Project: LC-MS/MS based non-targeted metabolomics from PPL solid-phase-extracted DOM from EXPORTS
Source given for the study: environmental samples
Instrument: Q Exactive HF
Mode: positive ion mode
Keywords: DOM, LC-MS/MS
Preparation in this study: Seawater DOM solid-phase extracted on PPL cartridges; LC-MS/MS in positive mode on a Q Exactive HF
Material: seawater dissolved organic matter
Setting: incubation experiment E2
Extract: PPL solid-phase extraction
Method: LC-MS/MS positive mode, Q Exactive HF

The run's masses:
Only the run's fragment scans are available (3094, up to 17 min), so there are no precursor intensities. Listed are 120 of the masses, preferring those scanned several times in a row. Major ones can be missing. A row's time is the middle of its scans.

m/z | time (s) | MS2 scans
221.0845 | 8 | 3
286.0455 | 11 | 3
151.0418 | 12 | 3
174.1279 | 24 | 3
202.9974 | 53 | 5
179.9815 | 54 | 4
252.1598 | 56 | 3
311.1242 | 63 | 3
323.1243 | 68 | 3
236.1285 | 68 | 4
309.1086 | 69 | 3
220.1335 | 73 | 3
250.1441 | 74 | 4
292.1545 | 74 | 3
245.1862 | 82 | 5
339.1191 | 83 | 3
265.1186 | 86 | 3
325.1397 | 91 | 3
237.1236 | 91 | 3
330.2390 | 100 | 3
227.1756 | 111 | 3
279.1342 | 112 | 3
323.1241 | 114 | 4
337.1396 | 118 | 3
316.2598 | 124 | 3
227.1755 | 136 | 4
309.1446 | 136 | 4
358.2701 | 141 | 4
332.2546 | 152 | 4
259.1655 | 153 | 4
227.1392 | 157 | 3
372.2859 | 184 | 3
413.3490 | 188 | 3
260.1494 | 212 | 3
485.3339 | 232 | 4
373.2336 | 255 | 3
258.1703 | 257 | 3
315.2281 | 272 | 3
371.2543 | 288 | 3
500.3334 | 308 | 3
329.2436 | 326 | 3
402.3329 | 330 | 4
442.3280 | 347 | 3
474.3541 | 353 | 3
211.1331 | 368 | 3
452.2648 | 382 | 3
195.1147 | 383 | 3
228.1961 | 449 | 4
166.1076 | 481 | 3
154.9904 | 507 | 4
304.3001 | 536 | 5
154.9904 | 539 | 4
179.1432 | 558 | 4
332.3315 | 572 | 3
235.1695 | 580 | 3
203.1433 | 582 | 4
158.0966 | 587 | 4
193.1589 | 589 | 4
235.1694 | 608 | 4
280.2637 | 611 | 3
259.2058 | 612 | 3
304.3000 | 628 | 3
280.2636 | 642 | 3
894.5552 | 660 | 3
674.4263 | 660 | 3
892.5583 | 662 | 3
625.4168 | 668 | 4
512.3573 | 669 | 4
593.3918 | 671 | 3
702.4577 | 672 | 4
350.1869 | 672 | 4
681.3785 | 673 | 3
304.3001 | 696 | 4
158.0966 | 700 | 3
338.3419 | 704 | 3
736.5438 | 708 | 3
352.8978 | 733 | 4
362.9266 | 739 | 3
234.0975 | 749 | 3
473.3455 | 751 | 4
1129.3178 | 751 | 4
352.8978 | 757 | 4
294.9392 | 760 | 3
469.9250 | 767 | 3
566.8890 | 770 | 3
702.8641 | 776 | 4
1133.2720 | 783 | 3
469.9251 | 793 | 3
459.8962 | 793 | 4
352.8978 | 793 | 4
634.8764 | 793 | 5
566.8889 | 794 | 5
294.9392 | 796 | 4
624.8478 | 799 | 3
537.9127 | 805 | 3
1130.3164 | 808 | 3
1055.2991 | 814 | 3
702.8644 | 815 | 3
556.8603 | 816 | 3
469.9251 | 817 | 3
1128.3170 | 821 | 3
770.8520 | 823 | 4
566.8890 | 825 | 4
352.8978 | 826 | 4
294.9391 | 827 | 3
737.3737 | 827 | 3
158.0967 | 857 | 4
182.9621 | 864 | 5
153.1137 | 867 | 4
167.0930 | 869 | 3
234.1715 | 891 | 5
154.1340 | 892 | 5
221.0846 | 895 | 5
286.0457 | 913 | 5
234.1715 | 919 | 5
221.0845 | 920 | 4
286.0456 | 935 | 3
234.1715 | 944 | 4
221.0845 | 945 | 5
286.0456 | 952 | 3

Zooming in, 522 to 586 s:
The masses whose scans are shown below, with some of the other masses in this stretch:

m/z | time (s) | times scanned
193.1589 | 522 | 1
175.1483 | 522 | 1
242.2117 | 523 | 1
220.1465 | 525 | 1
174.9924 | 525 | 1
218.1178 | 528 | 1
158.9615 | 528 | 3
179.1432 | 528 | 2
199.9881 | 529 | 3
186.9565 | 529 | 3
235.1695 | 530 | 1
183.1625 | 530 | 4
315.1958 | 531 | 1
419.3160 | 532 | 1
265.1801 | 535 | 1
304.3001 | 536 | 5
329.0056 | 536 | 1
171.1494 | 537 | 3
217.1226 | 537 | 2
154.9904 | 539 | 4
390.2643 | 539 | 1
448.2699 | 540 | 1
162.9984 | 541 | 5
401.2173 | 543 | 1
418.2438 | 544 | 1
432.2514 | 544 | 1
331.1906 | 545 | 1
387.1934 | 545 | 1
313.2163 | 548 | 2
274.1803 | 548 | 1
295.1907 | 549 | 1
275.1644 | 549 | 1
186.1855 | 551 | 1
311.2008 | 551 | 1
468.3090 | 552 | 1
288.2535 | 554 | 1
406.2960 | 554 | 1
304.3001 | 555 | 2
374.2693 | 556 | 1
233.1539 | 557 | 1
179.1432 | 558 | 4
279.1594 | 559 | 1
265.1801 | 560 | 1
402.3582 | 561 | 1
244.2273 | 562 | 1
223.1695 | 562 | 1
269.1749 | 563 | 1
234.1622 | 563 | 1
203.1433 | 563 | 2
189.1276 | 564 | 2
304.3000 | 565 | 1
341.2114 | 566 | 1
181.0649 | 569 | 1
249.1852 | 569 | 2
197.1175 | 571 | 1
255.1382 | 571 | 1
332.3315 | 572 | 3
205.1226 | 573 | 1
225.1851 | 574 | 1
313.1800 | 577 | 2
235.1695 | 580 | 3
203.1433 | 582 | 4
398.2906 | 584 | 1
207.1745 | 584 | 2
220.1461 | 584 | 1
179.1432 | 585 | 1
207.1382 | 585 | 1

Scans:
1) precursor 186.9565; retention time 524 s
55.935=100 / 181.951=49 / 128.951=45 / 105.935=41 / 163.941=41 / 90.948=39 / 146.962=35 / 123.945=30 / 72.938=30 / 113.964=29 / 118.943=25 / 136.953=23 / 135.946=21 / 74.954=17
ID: Likely inorganic or metal-containing ion. (p = 0.80)

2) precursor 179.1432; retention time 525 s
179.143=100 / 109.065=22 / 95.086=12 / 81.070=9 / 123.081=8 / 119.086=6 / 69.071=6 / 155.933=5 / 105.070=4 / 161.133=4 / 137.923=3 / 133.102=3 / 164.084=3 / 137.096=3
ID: C12H19O+; most likely C12H18O as [M+H]+. No structure assigned. (p = 0.84).
Peaks: 179.143: precursor; 161.133: C12H17+ (loss of H2O); 137.096: C9H13O+ (loss of C3H6); 133.102: C10H13+ (loss of C2H6O); 123.081: C8H11O+ (loss of C4H8); 119.086: C9H11+ (loss of C3H8O); 109.065: C7H9O+ (loss of C5H10); 105.070: C8H9+ (loss of C4H10O); 95.086: C7H11+ (loss of C5H8O); 81.070: C6H9+ (loss of C6H10O); 69.071: C5H9+

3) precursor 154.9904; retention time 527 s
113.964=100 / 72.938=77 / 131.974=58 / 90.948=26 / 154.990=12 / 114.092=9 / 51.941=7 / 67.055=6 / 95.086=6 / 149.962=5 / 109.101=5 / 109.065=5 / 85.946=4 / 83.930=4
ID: Likely inorganic or metal-containing ion. (p = 0.80)

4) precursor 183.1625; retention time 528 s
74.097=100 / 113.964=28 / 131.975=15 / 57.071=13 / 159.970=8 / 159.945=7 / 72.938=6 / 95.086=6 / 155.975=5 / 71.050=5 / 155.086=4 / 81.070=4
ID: By mass alone: 74.097 C4H12N+.

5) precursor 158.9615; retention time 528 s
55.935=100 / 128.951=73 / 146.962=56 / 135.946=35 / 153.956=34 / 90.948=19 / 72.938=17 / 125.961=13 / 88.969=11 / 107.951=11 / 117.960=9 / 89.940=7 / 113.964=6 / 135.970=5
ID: Likely salt cluster ion. (p = 0.80)

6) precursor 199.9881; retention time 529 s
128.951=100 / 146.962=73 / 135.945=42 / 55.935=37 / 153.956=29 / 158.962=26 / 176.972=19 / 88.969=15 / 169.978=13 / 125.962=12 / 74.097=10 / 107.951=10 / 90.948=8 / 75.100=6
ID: Likely inorganic or metal-containing ion. (p = 0.80)

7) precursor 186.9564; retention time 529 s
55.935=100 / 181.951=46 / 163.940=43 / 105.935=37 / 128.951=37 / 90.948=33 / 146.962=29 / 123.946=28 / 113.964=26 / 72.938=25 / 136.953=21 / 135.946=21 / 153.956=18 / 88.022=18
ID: Likely inorganic or metal-containing ion. (p = 0.80)

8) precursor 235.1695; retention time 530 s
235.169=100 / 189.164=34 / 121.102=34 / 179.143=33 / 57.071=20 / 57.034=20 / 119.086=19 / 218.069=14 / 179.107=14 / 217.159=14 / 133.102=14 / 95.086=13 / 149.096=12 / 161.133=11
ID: C15H23O2+; most likely C15H22O2 as [M+H]+. No structure assigned. (p = 0.86).
Peaks: 235.169: precursor; 217.159: C15H21O+ (loss of H2O); 189.164: C14H21+ (loss of CH2O2); 179.143: C12H19O+ (loss of C3H4O); 179.107: C11H15O2+ (loss of C4H8); 161.133: C12H17+ (loss of C3H6O2); 149.096: C10H13O+ (loss of C5H10O); 133.102: C10H13+; 121.102: C9H13+; 119.086: C9H11+; 95.086: C7H11+; 57.071: C4H9+; 57.034: C3H5O+

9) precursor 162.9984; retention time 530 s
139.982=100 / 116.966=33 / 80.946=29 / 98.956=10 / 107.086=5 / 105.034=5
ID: Likely inorganic or metal-containing ion. (p = 0.80)

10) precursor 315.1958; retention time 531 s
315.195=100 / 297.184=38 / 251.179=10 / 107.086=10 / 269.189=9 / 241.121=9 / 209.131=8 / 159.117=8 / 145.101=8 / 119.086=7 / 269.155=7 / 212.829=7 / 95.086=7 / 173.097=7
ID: Composition C20H27O3+; not identified further.

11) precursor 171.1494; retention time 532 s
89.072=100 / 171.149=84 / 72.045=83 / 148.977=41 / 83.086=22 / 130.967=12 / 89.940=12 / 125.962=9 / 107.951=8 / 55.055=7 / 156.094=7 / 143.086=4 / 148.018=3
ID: C9H19N2O+; most likely C9H18N2O as [M+H]+. No structure assigned. (p = 0.88).
Chance of each structure for C9H18N2O [M+H]+: 50% 3-Cyclohexyl-1,1-dimethylurea, CN(C)C(=O)NC1CCCCC1; 50% other
Peaks: 171.149: precursor; 89.072: C3H9N2O+ (loss of C6H10); 83.086: C6H11+ (loss of C3H8N2O); 72.045: C3H6NO+ (loss of C6H13N); 55.055: C4H7+

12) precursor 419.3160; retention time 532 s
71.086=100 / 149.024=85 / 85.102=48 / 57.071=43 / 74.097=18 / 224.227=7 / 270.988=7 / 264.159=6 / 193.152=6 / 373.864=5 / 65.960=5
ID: C26H43O4+; most likely C26H42O4 as [M+H]+. No structure assigned. (p = 0.96). Class: Benzene and substituted derivatives.
Peaks: 149.024: C8H5O3+; 85.102: C6H13+; 71.086: C5H11+; 57.071: C4H9+

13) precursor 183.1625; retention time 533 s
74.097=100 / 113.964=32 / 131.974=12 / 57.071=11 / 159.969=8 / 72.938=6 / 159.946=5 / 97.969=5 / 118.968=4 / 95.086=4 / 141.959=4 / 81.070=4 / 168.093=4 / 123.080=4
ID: By mass alone: 74.097 C4H12N+.

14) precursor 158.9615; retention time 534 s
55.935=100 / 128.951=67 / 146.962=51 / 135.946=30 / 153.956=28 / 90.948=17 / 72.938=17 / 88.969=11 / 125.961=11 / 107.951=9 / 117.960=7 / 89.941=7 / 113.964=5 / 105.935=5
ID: Likely salt cluster ion. (p = 0.80)

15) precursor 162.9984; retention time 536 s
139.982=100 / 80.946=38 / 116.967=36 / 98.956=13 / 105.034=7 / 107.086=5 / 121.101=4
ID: Likely inorganic or metal-containing ion. (p = 0.80)

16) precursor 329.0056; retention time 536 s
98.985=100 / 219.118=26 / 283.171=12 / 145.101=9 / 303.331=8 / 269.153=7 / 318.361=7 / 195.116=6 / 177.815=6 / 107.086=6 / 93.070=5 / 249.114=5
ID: Candidate ion formulas, none certain: C12H10O9P+ 0.23. By mass alone: 107.086 C8H11+, 93.070 C7H9+.

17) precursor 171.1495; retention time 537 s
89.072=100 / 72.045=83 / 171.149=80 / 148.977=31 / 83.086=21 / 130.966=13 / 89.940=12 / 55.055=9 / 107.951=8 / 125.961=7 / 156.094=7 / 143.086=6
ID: C9H19N2O+; most likely C9H18N2O as [M+H]+. No structure assigned. (p = 0.88).
Chance of each structure for C9H18N2O [M+H]+: 49% 3-Cyclohexyl-1,1-dimethylurea, CN(C)C(=O)NC1CCCCC1; 51% other
Peaks: 171.149: precursor; 89.072: C3H9N2O+ (loss of C6H10); 83.086: C6H11+ (loss of C3H8N2O); 72.045: C3H6NO+ (loss of C6H13N); 55.055: C4H7+

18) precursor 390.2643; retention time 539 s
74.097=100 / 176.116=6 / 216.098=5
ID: Tentative composition C23H36NO4+. (p = 0.76).
Peaks: 74.097: C4H12N+

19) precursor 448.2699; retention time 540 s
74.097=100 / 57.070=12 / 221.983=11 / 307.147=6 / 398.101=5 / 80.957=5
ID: By mass alone: 74.097 C4H12N+, 57.070 C4H9+.

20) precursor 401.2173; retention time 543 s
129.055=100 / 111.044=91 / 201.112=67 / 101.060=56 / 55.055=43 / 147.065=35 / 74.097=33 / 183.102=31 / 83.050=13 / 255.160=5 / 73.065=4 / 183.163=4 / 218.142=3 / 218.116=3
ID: Composition C20H33O8+; not identified further. (p = 1.00). Class: Carboxylic acids and derivatives.
Peaks: 255.160: C14H23O4+; 201.112: C10H17O4+; 183.102: C10H15O3+; 147.065: C6H11O4+; 129.055: C6H9O3+; 111.044: C6H7O2+; 101.060: C5H9O2+; 83.050: C5H7O+; 55.055: C4H7+

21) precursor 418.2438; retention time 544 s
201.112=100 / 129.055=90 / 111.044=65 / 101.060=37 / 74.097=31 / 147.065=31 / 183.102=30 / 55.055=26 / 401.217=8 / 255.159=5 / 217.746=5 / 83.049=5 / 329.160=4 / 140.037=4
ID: Composition C20H36NO8+; not identified further. (p = 1.00).
Peaks: 401.217: C20H33O8+ (loss of NH3); 329.160: C16H25O7+ (loss of C4H11NO); 201.112: C10H17O4+; 183.102: C10H15O3+; 147.065: C6H11O4+; 129.055: C6H9O3+; 111.044: C6H7O2+; 101.060: C5H9O2+; 83.049: C5H7O+; 55.055: C4H7+

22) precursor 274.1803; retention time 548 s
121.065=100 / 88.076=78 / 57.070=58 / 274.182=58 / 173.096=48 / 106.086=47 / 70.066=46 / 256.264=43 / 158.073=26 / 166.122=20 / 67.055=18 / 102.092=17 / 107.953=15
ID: C17H24NO2+; most likely C17H23NO2 as [M+H]+. No structure assigned. (p = 0.76). Class: Phenol ethers.
Chance of each structure for C17H23NO2 [M+H]+: 39% 6-(4-methoxyphenyl)-N-(2-methylpropyl)hexa-3,5-dienamide, COc1ccc(C=CC=CCC(=O)NCC(C)C)cc1; 61% other
Peaks: 274.182: precursor; 173.096: C12H13O+; 158.073: C11H10O+•; 121.065: C8H9O+; 106.086: C4H12NO2+; 102.092: C5H12NO+; 88.076: C4H10NO+; 70.066: C4H8N+; 67.055: C5H7+; 57.070: C4H9+

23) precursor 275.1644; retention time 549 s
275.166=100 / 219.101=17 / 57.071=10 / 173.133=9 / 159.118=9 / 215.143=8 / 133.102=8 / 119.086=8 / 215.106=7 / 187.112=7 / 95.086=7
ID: Composition C17H23O3+; not identified further. (p = 0.97).
Peaks: 275.166: precursor; 219.101: C13H15O3+ (loss of C4H8); 215.143: C15H19O+ (loss of C2H4O2); 187.112: C13H15O+ (loss of C4H8O2); 173.133: C13H17+; 159.118: C12H15+; 133.102: C10H13+; 119.086: C9H11+; 95.086: C7H11+; 57.071: C4H9+

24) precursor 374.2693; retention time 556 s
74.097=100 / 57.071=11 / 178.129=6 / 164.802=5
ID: Composition C23H36NO3+; not identified further. (p = 0.99).
Chance of each structure for C23H35NO3 [M+H]+: 4% CC(C)CNC(=O)C1CC2C3CCC4OC(=O)C=CC4(C)C3CCC2(C)C1; 4% CC(C)CNC(=O)C1CCC2C3CCC4OC(=O)C=CC4(C)C3CCC12C; 4% CC(C)CNC(=O)CCCCCCCCCC=Cc1ccc2c(c1)OCO2 (in silico); 88% other
Peaks: 74.097: C4H12N+; 57.071: C4H9+

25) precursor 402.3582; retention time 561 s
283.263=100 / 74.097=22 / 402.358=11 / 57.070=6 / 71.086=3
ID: Composition C23H48NO4+; not identified further. (p = 0.99).
Chance of each structure for C23H48NO4 [M]+: 37% 2-hexadecanoyloxyethyl-bis(2-hydroxyethyl)-methylazanium, CCCCCCCCCCCCCCCC(=O)OCC[N+](C)(CCO)CCO; 63% other
Peaks: 402.358: precursor; 283.263: C18H35O2+; 74.097: C4H12N+; 57.070: C4H9+

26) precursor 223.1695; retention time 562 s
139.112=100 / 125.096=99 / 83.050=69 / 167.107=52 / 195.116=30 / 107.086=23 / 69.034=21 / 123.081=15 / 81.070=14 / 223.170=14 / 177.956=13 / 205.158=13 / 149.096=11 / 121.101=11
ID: Composition C14H23O2+; not identified further. (p = 1.00).
Peaks: 223.170: precursor; 205.158: C14H21O+ (loss of H2O); 167.107: C10H15O2+ (loss of C4H8); 149.096: C10H13O+ (loss of C4H10O); 139.112: C9H15O+ (loss of C5H8O); 125.096: C8H13O+ (loss of C6H10O); 123.081: C8H11O+; 121.101: C9H13+; 107.086: C8H11+; 83.050: C5H7O+; 81.070: C6H9+; 69.034: C4H5O+

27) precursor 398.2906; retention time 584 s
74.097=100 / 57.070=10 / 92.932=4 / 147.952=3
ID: Composition C22H40NO5+; not identified further. (p = 0.96).
Peaks: 74.097: C4H12N+; 57.070: C4H9+

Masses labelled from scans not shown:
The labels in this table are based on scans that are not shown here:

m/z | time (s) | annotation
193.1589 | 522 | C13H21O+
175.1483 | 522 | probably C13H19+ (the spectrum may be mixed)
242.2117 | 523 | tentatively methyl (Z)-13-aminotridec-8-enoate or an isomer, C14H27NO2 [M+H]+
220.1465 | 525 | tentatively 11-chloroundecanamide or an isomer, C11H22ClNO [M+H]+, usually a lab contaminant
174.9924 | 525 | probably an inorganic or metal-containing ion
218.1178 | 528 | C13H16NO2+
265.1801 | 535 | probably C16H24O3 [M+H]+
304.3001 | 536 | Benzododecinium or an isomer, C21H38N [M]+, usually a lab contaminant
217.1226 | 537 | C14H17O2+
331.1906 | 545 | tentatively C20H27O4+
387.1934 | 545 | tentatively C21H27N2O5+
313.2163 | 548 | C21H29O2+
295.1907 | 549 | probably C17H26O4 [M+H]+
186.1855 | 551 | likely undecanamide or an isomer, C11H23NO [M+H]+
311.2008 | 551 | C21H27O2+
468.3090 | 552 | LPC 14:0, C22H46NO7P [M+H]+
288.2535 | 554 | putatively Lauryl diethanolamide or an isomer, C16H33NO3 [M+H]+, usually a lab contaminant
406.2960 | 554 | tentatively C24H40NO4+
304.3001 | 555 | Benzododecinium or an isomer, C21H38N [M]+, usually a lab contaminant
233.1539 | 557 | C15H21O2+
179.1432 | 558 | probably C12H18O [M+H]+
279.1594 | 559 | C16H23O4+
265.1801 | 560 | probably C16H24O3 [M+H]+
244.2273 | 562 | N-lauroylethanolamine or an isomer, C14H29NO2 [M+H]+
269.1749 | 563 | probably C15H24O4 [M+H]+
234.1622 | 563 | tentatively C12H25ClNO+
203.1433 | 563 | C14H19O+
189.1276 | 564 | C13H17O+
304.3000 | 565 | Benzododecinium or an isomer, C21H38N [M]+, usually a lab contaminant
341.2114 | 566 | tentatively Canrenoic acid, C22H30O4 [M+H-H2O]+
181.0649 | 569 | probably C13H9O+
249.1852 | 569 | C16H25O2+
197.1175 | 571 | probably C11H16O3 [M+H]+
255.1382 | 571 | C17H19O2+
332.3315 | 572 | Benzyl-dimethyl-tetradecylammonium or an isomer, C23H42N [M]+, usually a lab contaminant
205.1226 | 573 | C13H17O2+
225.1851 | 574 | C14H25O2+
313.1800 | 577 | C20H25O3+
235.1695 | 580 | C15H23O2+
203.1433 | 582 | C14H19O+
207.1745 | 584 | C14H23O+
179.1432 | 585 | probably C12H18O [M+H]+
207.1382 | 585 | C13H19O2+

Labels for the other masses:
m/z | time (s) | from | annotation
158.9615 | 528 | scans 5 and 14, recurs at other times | probably a salt cluster ion (perhaps background, or a peak's tail)
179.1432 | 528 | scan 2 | probably C12H18O [M+H]+
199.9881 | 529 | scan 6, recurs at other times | probably an inorganic or metal-containing ion (perhaps background, or a peak's tail)
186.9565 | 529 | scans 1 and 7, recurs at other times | probably an inorganic or metal-containing ion (perhaps background, or a peak's tail)
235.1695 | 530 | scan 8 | probably C15H22O2 [M+H]+
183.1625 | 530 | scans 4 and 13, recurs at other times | unlabelled (perhaps background, or a peak's tail)
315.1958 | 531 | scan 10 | probably C20H27O3+
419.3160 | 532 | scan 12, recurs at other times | probably C26H42O4 [M+H]+ (perhaps background, or a peak's tail)
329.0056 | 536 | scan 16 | unlabelled
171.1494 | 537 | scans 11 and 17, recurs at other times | probably C9H18N2O [M+H]+ (perhaps background, or a peak's tail)
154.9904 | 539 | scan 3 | probably an inorganic or metal-containing ion
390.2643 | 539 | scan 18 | tentatively C23H36NO4+
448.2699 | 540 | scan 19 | unlabelled
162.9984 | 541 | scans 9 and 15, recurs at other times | probably an inorganic or metal-containing ion (perhaps background, or a peak's tail)
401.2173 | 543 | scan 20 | C20H33O8+
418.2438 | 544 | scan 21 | C20H36NO8+
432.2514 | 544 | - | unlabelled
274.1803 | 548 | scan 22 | probably C17H23NO2 [M+H]+
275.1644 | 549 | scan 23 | C17H23O3+
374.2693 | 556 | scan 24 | C23H36NO3+
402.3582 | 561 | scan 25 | C23H48NO4+
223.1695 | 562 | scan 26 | C14H23O2+
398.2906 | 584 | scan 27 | C22H40NO5+
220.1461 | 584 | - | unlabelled